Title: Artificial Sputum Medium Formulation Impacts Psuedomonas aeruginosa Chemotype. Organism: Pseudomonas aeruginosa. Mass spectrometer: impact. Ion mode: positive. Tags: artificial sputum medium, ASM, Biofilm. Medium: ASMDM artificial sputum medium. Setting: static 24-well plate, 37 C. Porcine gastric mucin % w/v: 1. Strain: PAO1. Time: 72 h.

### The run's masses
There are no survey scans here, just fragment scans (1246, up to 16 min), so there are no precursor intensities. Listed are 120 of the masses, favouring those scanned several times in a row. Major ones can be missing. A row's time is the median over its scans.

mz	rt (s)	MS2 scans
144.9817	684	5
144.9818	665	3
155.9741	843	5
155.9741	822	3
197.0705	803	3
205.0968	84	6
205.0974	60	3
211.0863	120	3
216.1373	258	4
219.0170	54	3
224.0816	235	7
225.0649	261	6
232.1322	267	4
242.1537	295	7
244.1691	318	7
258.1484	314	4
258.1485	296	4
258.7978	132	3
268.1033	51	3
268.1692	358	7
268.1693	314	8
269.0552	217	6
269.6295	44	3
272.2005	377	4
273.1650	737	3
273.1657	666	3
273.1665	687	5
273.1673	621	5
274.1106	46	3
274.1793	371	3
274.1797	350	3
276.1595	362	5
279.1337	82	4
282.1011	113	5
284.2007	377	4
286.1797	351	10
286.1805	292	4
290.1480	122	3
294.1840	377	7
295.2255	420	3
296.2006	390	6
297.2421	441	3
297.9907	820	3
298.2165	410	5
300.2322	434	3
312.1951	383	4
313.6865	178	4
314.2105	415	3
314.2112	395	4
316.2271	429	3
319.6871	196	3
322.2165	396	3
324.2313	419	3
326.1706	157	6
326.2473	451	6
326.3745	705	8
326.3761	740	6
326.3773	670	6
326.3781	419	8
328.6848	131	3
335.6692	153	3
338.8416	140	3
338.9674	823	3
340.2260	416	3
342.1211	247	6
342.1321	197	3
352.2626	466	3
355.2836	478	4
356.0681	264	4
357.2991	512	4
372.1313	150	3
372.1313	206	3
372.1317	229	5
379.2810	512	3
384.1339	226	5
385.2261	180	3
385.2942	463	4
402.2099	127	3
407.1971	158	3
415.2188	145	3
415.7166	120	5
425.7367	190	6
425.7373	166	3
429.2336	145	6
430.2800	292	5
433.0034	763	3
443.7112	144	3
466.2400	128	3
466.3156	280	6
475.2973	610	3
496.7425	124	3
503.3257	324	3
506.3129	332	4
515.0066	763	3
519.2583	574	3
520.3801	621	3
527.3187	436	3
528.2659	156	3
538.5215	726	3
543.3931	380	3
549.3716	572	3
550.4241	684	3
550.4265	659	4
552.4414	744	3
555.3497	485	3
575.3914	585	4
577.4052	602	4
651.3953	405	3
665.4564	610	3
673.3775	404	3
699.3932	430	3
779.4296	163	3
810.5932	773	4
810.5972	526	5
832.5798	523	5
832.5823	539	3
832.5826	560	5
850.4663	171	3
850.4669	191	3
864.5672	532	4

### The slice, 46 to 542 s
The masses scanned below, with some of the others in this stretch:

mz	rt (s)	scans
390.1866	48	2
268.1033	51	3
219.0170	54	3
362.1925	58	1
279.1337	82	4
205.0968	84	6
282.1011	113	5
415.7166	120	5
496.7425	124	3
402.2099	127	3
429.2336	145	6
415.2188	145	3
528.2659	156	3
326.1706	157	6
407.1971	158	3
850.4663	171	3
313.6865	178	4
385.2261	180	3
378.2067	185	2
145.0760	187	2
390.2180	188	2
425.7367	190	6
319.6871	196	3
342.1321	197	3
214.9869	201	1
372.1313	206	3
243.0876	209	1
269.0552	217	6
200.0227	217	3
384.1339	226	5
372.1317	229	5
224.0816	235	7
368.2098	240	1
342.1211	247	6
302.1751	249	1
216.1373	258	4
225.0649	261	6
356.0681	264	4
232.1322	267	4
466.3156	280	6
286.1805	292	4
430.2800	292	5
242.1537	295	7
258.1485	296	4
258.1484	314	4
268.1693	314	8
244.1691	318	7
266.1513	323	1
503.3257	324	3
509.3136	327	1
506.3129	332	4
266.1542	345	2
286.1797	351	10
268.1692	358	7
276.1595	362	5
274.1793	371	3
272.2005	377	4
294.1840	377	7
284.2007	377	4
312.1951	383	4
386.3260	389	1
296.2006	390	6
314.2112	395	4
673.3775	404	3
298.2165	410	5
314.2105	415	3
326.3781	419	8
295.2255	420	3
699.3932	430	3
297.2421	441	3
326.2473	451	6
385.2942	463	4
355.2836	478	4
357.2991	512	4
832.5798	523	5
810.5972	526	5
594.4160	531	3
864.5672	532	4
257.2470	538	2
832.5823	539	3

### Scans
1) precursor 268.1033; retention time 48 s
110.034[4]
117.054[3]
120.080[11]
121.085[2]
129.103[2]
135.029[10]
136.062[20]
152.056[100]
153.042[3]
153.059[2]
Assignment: Likely formula C10H13N5O4 ([M+H]+, ion C10H14N5O4+).
Structure candidates for C10H13N5O4 [M+H]+, most likely first: 2'-Deoxyguanosine, N=c1nc(O)c2ncn(C3CC(O)C(CO)O3)c2[nH]1 (20%); Nc1nc(=O)c2ncn(C3OC(CO)CC3O)c2[nH]1 (6%); Oxetanocin G, N=c1nc(O)c2ncn(C3OC(CO)C3CO)c2[nH]1 (4%); something else (70%)
Peak formulas, by exact mass: 152.056 = C5H6N5O+; 136.062 = C5H6N5+; 135.029 = C5H3N4O+; 120.080 = C8H10N+

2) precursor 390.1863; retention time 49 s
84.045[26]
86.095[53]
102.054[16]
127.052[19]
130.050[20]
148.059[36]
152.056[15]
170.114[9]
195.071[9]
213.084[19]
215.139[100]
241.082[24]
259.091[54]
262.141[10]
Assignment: Likely formula C16H27N3O8 ([M+H]+, ion C16H28N3O8+). Class: Polypeptides.
Peak formulas, by exact mass: 259.091 = C10H15N2O6+; 241.082 = C10H13N2O5+; 215.139 = C10H19N2O3+; 152.056 = C4H10NO5+; 148.059 = C5H10NO4+; 130.050 = C5H8NO3+; 102.054 = C4H8NO2+; 86.095 = C5H12N+; 84.045 = C4H6NO+

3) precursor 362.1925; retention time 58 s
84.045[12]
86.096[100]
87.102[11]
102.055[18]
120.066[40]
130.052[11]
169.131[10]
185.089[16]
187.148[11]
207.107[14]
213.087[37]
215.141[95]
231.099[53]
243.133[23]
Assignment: Likely formula C15H27N3O7 ([M+H]+, ion C15H28N3O7+). Class: Polypeptides.
Peak formulas, by exact mass: 243.133 = C11H19N2O4+; 213.087 = C9H13N2O4+; 187.148 = C14H19+; 120.066 = C4H10NO3+; 102.055 = C4H8NO2+; 86.096 = C5H12N+; 84.045 = C4H6NO+

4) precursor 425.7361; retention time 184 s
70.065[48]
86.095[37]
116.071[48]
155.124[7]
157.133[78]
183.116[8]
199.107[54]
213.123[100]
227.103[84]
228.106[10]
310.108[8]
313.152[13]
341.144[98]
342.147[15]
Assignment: By mass alone: 116.071 C5H10NO2+, 86.095 C5H12N+, 70.065 C4H8N+. Possible markers: 86.095 (leucine or isoleucine immonium), 70.065 (proline immonium). No confident formula. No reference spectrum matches.

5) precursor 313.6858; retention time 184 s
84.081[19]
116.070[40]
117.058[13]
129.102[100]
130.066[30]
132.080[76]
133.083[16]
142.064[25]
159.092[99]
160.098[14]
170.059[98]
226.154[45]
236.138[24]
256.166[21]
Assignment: By mass alone: 84.081 C5H10N+. Possible markers: 84.081 (lysine or pipecolate immonium). No confident formula. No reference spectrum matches.

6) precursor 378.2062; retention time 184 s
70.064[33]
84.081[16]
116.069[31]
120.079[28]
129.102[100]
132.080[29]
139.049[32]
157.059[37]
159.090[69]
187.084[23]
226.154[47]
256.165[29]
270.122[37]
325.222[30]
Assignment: By mass alone: 132.080 C9H10N+, 84.081 C5H10N+, 70.064 C4H8N+. Possible markers: 84.081 (lysine or pipecolate immonium), 70.064 (proline immonium). No confident formula. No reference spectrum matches.

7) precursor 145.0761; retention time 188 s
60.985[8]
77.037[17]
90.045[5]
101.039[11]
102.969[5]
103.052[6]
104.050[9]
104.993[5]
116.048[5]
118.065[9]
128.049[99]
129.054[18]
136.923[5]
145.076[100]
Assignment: Likely formula C9H8N2 ([M+H]+, ion C9H9N2+). This scan alone may not settle the call.
Structure candidates for C9H8N2 [M+H]+, most likely first: 4-Aminoquinoline, Nc1ccnc2ccccc12 (47%); 2-aminoquinoline, Nc1ccc2ccccc2n1 (12%); something else (41%)
Peak formulas, by exact mass: 145.076 = C9H9N2+ (precursor); 128.049 = C9H6N+; 118.065 = C8H8N+; 104.050 = C7H6N+; 101.039 = C8H5+; 77.037 = C6H5+

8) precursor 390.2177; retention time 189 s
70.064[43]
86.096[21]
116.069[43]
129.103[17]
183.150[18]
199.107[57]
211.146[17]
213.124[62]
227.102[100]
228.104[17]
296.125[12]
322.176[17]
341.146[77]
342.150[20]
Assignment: By mass alone: 129.103 C6H13N2O+, 116.069 C5H10NO2+, 86.096 C5H12N+, 70.064 C4H8N+. Possible markers: 86.096 (leucine or isoleucine immonium), 70.064 (proline immonium). No confident formula. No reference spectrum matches.

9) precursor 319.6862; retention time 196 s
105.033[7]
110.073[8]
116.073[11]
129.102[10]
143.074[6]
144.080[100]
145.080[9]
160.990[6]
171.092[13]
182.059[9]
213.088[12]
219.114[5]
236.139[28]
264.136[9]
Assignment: No confident formula. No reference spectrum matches.

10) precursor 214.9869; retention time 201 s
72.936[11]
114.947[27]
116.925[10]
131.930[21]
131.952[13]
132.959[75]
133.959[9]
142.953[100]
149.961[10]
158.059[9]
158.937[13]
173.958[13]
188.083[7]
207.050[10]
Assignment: Likely inorganic or metal-containing ion.

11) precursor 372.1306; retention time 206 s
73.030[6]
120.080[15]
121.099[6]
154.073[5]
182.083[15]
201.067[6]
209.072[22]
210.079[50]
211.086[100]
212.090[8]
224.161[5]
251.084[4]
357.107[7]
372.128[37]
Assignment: [M+H]+ of C20H16F3N3O, probably O=C(Nc1cccc(C(F)(F)F)c1)c1ccccc1NCc1ccncc1.
Structure candidates for C20H16F3N3O [M+H]+, most likely first: O=C(Nc1cccc(C(F)(F)F)c1)c1ccccc1NCc1ccncc1 (70%); something else (30%)
Peak formulas, by exact mass: 372.128 = C20H17F3N3O+ (precursor); 211.086 = C13H11N2O+; 209.072 = C13H9N2O+; 120.080 = C8H10N+

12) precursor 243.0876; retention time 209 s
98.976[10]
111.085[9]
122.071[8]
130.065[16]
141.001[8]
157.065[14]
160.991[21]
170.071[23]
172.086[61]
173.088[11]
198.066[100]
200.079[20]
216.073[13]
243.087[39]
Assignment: Tentatively lumichrome, Cc1cc2nc3[nH]c(=O)[nH]c(=O)c3nc2cc1C (C12H10N4O2, [M+H]+). Class: Pteridines and derivatives.
Structure candidates for C12H10N4O2 [M+H]+, most likely first: lumichrome, Cc1cc2nc3[nH]c(=O)[nH]c(=O)c3nc2cc1C (58%); 7,9-dimethyl-1H-benzo[g]pteridine-2,4-dione, Cc1cc(C)c2nc3[nH]c(=O)[nH]c(=O)c3nc2c1 (3%); something else (39%)
Peak formulas, by exact mass: 243.087 = C12H11N4O2+ (precursor); 198.066 = C11H8N3O+; 172.086 = C10H10N3+; 170.071 = C10H8N3+; 130.065 = C9H8N+; 122.071 = C6H8N3+

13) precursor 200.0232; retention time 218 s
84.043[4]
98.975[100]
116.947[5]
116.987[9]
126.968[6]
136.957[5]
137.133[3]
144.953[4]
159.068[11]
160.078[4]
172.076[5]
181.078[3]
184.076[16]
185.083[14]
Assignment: Probably not a sample metabolite as such: calcium adduct ion, CaC6H10NO4+.

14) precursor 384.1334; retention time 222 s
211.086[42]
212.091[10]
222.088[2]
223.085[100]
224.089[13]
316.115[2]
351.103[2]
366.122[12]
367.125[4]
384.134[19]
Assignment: Best ion formula, uncertain: C23H18N3O3+. This scan alone may not settle the call.
Peak formulas, by exact mass: 384.134 = C23H18N3O3+ (precursor); 366.122 = C23H16N3O2+; 223.085 = C14H11N2O+; 211.086 = C13H11N2O+

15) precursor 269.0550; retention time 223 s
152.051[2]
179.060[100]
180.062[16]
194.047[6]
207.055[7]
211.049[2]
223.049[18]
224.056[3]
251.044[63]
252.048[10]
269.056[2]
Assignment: [M+H]+ of C14H8N2O4, probably Phenazine-1,6-dicarboxylic acid, O=C(O)c1cccc2nc3c(C(=O)O)cccc3nc12. Class: Diazanaphthalenes.
Structure candidates for C14H8N2O4 [M+H]+, most likely first: Phenazine-1,6-dicarboxylic acid, O=C(O)c1cccc2nc3c(C(=O)O)cccc3nc12 (79%); something else (21%)
Peak formulas, by exact mass: 269.056 = C14H9N2O4+ (precursor); 223.049 = C13H7N2O2+; 207.055 = C13H7N2O+; 179.060 = C12H7N2+

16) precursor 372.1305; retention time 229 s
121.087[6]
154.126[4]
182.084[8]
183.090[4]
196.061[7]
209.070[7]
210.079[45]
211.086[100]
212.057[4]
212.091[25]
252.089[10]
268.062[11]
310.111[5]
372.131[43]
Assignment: Tentatively O=C(Nc1cccc(C(F)(F)F)c1)c1ccccc1NCc1ccncc1 (C20H16F3N3O, [M+H]+). This scan alone may not settle the call.
Structure candidates for C20H16F3N3O [M+H]+, most likely first: O=C(Nc1cccc(C(F)(F)F)c1)c1ccccc1NCc1ccncc1 (62%); something else (38%)
Peak formulas, by exact mass: 372.131 = C20H17F3N3O+ (precursor); 211.086 = C13H11N2O+; 209.070 = C13H9N2O+; 183.090 = C12H11N2+

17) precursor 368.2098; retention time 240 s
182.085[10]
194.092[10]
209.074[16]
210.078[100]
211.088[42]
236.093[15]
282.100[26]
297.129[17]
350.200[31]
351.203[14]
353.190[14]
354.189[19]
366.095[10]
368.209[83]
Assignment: Losses from the precursor: H2O to 350.200. No confident formula. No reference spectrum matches.

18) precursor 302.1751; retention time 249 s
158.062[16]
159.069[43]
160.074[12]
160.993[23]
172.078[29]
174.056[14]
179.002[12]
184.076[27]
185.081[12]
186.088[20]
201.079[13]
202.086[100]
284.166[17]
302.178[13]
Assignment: Best ion formula, uncertain: C18H24NO3+.

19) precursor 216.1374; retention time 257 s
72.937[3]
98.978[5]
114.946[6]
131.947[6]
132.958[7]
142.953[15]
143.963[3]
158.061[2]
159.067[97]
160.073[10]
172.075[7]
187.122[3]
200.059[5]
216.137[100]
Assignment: Tentatively Pseudane V, CCCCCc1cc(=O)c2ccccc2[nH]1 (C14H17NO, [M+H]+). Class: Quinolines and derivatives.
Structure candidates for C14H17NO [M+H]+, most likely first: Pseudane V, CCCCCc1cc(=O)c2ccccc2[nH]1 (58%); 2-isopentylquinoline-4-one, CC(C)CCc1cc(=O)c2ccccc2[nH]1 (8%); something else (34%)
Peak formulas, by exact mass: 216.137 = C14H18NO+ (precursor); 172.075 = C11H10NO+

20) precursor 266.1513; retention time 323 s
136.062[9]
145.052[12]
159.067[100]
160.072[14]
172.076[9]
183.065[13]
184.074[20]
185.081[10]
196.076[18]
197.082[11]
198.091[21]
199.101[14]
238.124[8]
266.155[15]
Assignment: HHQ, CCCCCCCc1cc(=O)c2ccccc2[nH]1; C16H21NO, [M+Na]+. No standard was run. Class: Quinolines and derivatives. Another ion of the same compound would help confirm this.
Peak formulas, by exact mass: 172.076 = C11H10NO+

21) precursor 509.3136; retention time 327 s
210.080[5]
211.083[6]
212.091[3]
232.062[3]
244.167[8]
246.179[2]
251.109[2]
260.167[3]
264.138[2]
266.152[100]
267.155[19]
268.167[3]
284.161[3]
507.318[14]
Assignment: Appears at about the same time as scan 20, and together they fit one molecule, C16H21NO, as [M+Na]+ there and [2M+Na]+ here. So this ion is probably C32H42N2NaO2+.
Peak formulas, by exact mass: 211.083 = C11H12N2NaO+

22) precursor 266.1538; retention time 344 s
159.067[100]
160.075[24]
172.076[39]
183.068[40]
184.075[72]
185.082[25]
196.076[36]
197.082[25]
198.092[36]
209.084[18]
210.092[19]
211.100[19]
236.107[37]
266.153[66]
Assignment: Best formula C18H19NO as [M+H]+; not identified further.
Peak formulas, by exact mass: 266.153 = C18H20NO+ (precursor); 236.107 = C16H14NO+; 210.092 = C14H12NO+; 198.092 = C13H12NO+; 196.076 = C13H10NO+; 184.075 = C12H10NO+; 172.076 = C11H10NO+; 160.075 = C10H10NO+

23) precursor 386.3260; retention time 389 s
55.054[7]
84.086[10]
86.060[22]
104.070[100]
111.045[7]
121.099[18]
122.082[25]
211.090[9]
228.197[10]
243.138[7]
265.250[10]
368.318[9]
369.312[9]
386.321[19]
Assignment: Ion formula C22H44NO4+; adduct and structure open.
Peak formulas, by exact mass: 386.321 = C22H44NO4+ (precursor); 368.318 = C22H42NO3+; 265.250 = C18H33O+; 122.082 = C4H12NO3+; 121.099 = C9H13+; 111.045 = C6H7O2+; 104.070 = C4H10NO2+; 86.060 = C4H8NO+; 55.054 = C4H7+

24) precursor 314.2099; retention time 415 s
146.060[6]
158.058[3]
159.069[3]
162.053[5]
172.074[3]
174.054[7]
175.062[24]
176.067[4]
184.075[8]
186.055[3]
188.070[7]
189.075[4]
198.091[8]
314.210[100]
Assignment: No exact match. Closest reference: a known compound, CCCCCCCCC=CCc1[nH]c2ccccc2c(=O)c1C ([M+H]+ 312.2322), shifted by +1.9793 (+O -CH2). Formula C20H27NO2, [M+H]+. Treat the relationship as a lead only.
Peak formulas, by exact mass: 314.210 = C20H28NO2+ (precursor); 198.091 = C13H12NO+; 188.070 = C11H10NO2+; 186.055 = C11H8NO2+; 174.054 = C10H8NO2+; 172.074 = C11H10NO+; 146.060 = C9H8NO+

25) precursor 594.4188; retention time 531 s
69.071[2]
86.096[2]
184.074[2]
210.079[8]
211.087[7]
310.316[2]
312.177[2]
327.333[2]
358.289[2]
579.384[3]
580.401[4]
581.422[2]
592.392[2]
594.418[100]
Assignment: By mass alone: 86.096 C5H12N+, 69.071 C5H9+. No confident formula. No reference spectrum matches.

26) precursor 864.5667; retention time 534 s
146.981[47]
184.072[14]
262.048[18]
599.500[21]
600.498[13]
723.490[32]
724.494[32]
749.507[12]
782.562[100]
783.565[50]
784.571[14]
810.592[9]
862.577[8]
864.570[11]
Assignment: Best ion formula, uncertain: C46H84NNaO10P+. Another ion of the same compound would help confirm this.
Peak formulas, by exact mass: 864.570 = C46H84NNaO10P+ (precursor); 146.981 = C2H5NaO4P+

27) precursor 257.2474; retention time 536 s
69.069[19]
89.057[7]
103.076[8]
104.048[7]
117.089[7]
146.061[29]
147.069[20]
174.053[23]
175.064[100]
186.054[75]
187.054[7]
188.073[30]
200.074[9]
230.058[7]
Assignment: Best ion formula, uncertain: C16H33O2+. This scan alone may not settle the call. Some main peaks are unassigned, so the spectrum may be mixed.

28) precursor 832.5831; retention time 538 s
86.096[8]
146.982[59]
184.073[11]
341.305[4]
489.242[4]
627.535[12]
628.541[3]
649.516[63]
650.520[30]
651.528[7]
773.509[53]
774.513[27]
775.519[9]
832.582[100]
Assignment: Best ion formula, uncertain: C46H84NNaO8P+. Class: Glycerophospholipids.
Peak formulas, by exact mass: 832.582 = C46H84NNaO8P+ (precursor); 773.509 = C43H75NaO8P+; 341.305 = C21H41O3+; 146.982 = C2H5NaO4P+; 86.096 = C5H12N+

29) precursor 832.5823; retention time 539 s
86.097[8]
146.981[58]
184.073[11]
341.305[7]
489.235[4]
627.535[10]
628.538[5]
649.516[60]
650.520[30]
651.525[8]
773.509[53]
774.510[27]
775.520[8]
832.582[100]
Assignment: Best ion formula, uncertain: C46H84NNaO8P+. Class: Glycerophospholipids.
Peak formulas, by exact mass: 832.582 = C46H84NNaO8P+ (precursor); 775.520 = C43H77NaO8P+; 773.509 = C43H75NaO8P+; 489.235 = C25H39NaO6P+; 341.305 = C21H41O3+; 146.981 = C2H5NaO4P+; 86.097 = C5H12N+

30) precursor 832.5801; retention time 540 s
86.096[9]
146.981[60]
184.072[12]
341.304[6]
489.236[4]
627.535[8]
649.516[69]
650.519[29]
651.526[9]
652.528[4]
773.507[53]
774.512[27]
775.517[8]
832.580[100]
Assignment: Best ion formula, uncertain: C46H84NNaO8P+. Class: Glycerophospholipids.
Peak formulas, by exact mass: 832.580 = C46H84NNaO8P+ (precursor); 773.507 = C43H75NaO8P+; 489.236 = C25H39NaO6P+; 341.304 = C21H41O3+; 146.981 = C2H5NaO4P+; 86.096 = C5H12N+

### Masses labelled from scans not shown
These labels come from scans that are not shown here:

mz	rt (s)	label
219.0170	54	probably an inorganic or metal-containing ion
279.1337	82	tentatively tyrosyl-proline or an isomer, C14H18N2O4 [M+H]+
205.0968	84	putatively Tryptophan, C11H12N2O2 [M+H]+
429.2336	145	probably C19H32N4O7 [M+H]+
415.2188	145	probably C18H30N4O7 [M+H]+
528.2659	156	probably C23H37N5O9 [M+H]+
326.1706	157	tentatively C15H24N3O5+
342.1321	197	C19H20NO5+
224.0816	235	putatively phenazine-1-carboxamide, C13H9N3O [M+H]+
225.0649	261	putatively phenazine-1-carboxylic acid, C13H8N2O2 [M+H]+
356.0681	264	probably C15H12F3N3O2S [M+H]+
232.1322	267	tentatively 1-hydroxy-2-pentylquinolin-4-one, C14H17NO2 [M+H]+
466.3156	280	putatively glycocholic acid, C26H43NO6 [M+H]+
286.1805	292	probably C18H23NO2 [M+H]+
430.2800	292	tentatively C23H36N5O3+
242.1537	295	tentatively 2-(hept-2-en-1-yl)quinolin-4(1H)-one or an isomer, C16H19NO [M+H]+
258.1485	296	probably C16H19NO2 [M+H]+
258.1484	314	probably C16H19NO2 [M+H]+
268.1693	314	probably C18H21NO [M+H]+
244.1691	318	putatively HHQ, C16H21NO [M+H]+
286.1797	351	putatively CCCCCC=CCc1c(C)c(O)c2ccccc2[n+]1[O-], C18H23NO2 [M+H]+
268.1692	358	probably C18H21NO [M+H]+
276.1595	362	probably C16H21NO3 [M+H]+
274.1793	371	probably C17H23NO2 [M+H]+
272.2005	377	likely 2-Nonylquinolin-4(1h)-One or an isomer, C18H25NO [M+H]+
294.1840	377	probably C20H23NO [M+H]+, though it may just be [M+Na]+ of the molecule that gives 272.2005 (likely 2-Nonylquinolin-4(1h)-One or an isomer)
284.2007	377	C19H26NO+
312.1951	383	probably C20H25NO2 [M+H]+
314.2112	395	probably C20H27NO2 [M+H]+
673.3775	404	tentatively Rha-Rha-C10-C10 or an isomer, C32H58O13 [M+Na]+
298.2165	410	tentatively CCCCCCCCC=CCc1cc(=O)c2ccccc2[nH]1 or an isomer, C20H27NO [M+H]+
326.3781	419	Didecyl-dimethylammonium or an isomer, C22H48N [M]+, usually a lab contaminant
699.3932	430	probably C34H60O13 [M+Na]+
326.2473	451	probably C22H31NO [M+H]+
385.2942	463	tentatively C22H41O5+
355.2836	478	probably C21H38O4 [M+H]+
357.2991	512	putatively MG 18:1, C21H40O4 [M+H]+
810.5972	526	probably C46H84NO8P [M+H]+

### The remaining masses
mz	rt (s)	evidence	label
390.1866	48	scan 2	probably C16H27N3O8 [M+H]+
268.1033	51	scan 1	probably C10H13N5O4 [M+H]+
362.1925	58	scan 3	probably C15H27N3O7 [M+H]+
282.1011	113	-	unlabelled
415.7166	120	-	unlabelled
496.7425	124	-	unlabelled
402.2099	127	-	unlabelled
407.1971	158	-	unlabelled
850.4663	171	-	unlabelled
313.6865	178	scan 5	unlabelled
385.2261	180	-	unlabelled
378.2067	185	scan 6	unlabelled
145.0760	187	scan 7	probably C9H8N2 [M+H]+
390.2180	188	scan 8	unlabelled
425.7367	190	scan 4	unlabelled
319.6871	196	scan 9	unlabelled
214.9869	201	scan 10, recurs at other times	probably an inorganic or metal-containing ion (perhaps background, or a peak's tail)
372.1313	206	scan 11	likely O=C(Nc1cccc(C(F)(F)F)c1)c1ccccc1NCc1ccncc1, C20H16F3N3O [M+H]+
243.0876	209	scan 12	tentatively lumichrome, C12H10N4O2 [M+H]+
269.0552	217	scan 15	likely Phenazine-1,6-dicarboxylic acid, C14H8N2O4 [M+H]+
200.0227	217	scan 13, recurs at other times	probably a calcium adduct ion (perhaps background, or a peak's tail)
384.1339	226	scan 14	tentatively C23H18N3O3+
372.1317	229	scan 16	tentatively O=C(Nc1cccc(C(F)(F)F)c1)c1ccccc1NCc1ccncc1, C20H16F3N3O [M+H]+
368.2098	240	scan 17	unlabelled
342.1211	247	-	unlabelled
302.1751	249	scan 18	tentatively C18H24NO3+
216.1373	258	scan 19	tentatively Pseudane V, C14H17NO [M+H]+
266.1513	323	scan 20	likely HHQ, C16H21NO [M+Na]+
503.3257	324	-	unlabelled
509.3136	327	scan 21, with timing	probably [2M+Na]+ of the molecule that gives 266.1513 (likely HHQ)
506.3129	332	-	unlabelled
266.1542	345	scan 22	probably C18H19NO [M+H]+
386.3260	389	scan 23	C22H44NO4+
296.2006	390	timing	probably [M+H-H2O]+ of the molecule that gives 314.2112 (C20H27NO2)
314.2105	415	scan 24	probably C20H27NO2 [M+H]+
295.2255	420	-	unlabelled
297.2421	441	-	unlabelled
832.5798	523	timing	probably [M+Na]+ of the molecule that gives 810.5972 (C46H84NO8P)
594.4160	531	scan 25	unlabelled
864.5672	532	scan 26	tentatively C46H84NNaO10P+
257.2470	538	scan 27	tentatively C16H33O2+ (the spectrum may be mixed)
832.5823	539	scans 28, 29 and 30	tentatively C46H84NNaO8P+

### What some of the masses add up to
- At 323 s, 2 masses probably come from one molecule, likely HHQ (C16H21NO): 266.1513 [M+Na]+ and 509.3136 [2M+Na]+.
- At 395 s, 2 masses probably come from one molecule, C20H27NO2: 314.2112 [M+H]+ and 296.2006 [M+H-H2O]+.
- At 526 s, 2 masses probably come from one molecule, C46H84NO8P: 810.5972 [M+H]+ and 832.5798 [M+Na]+.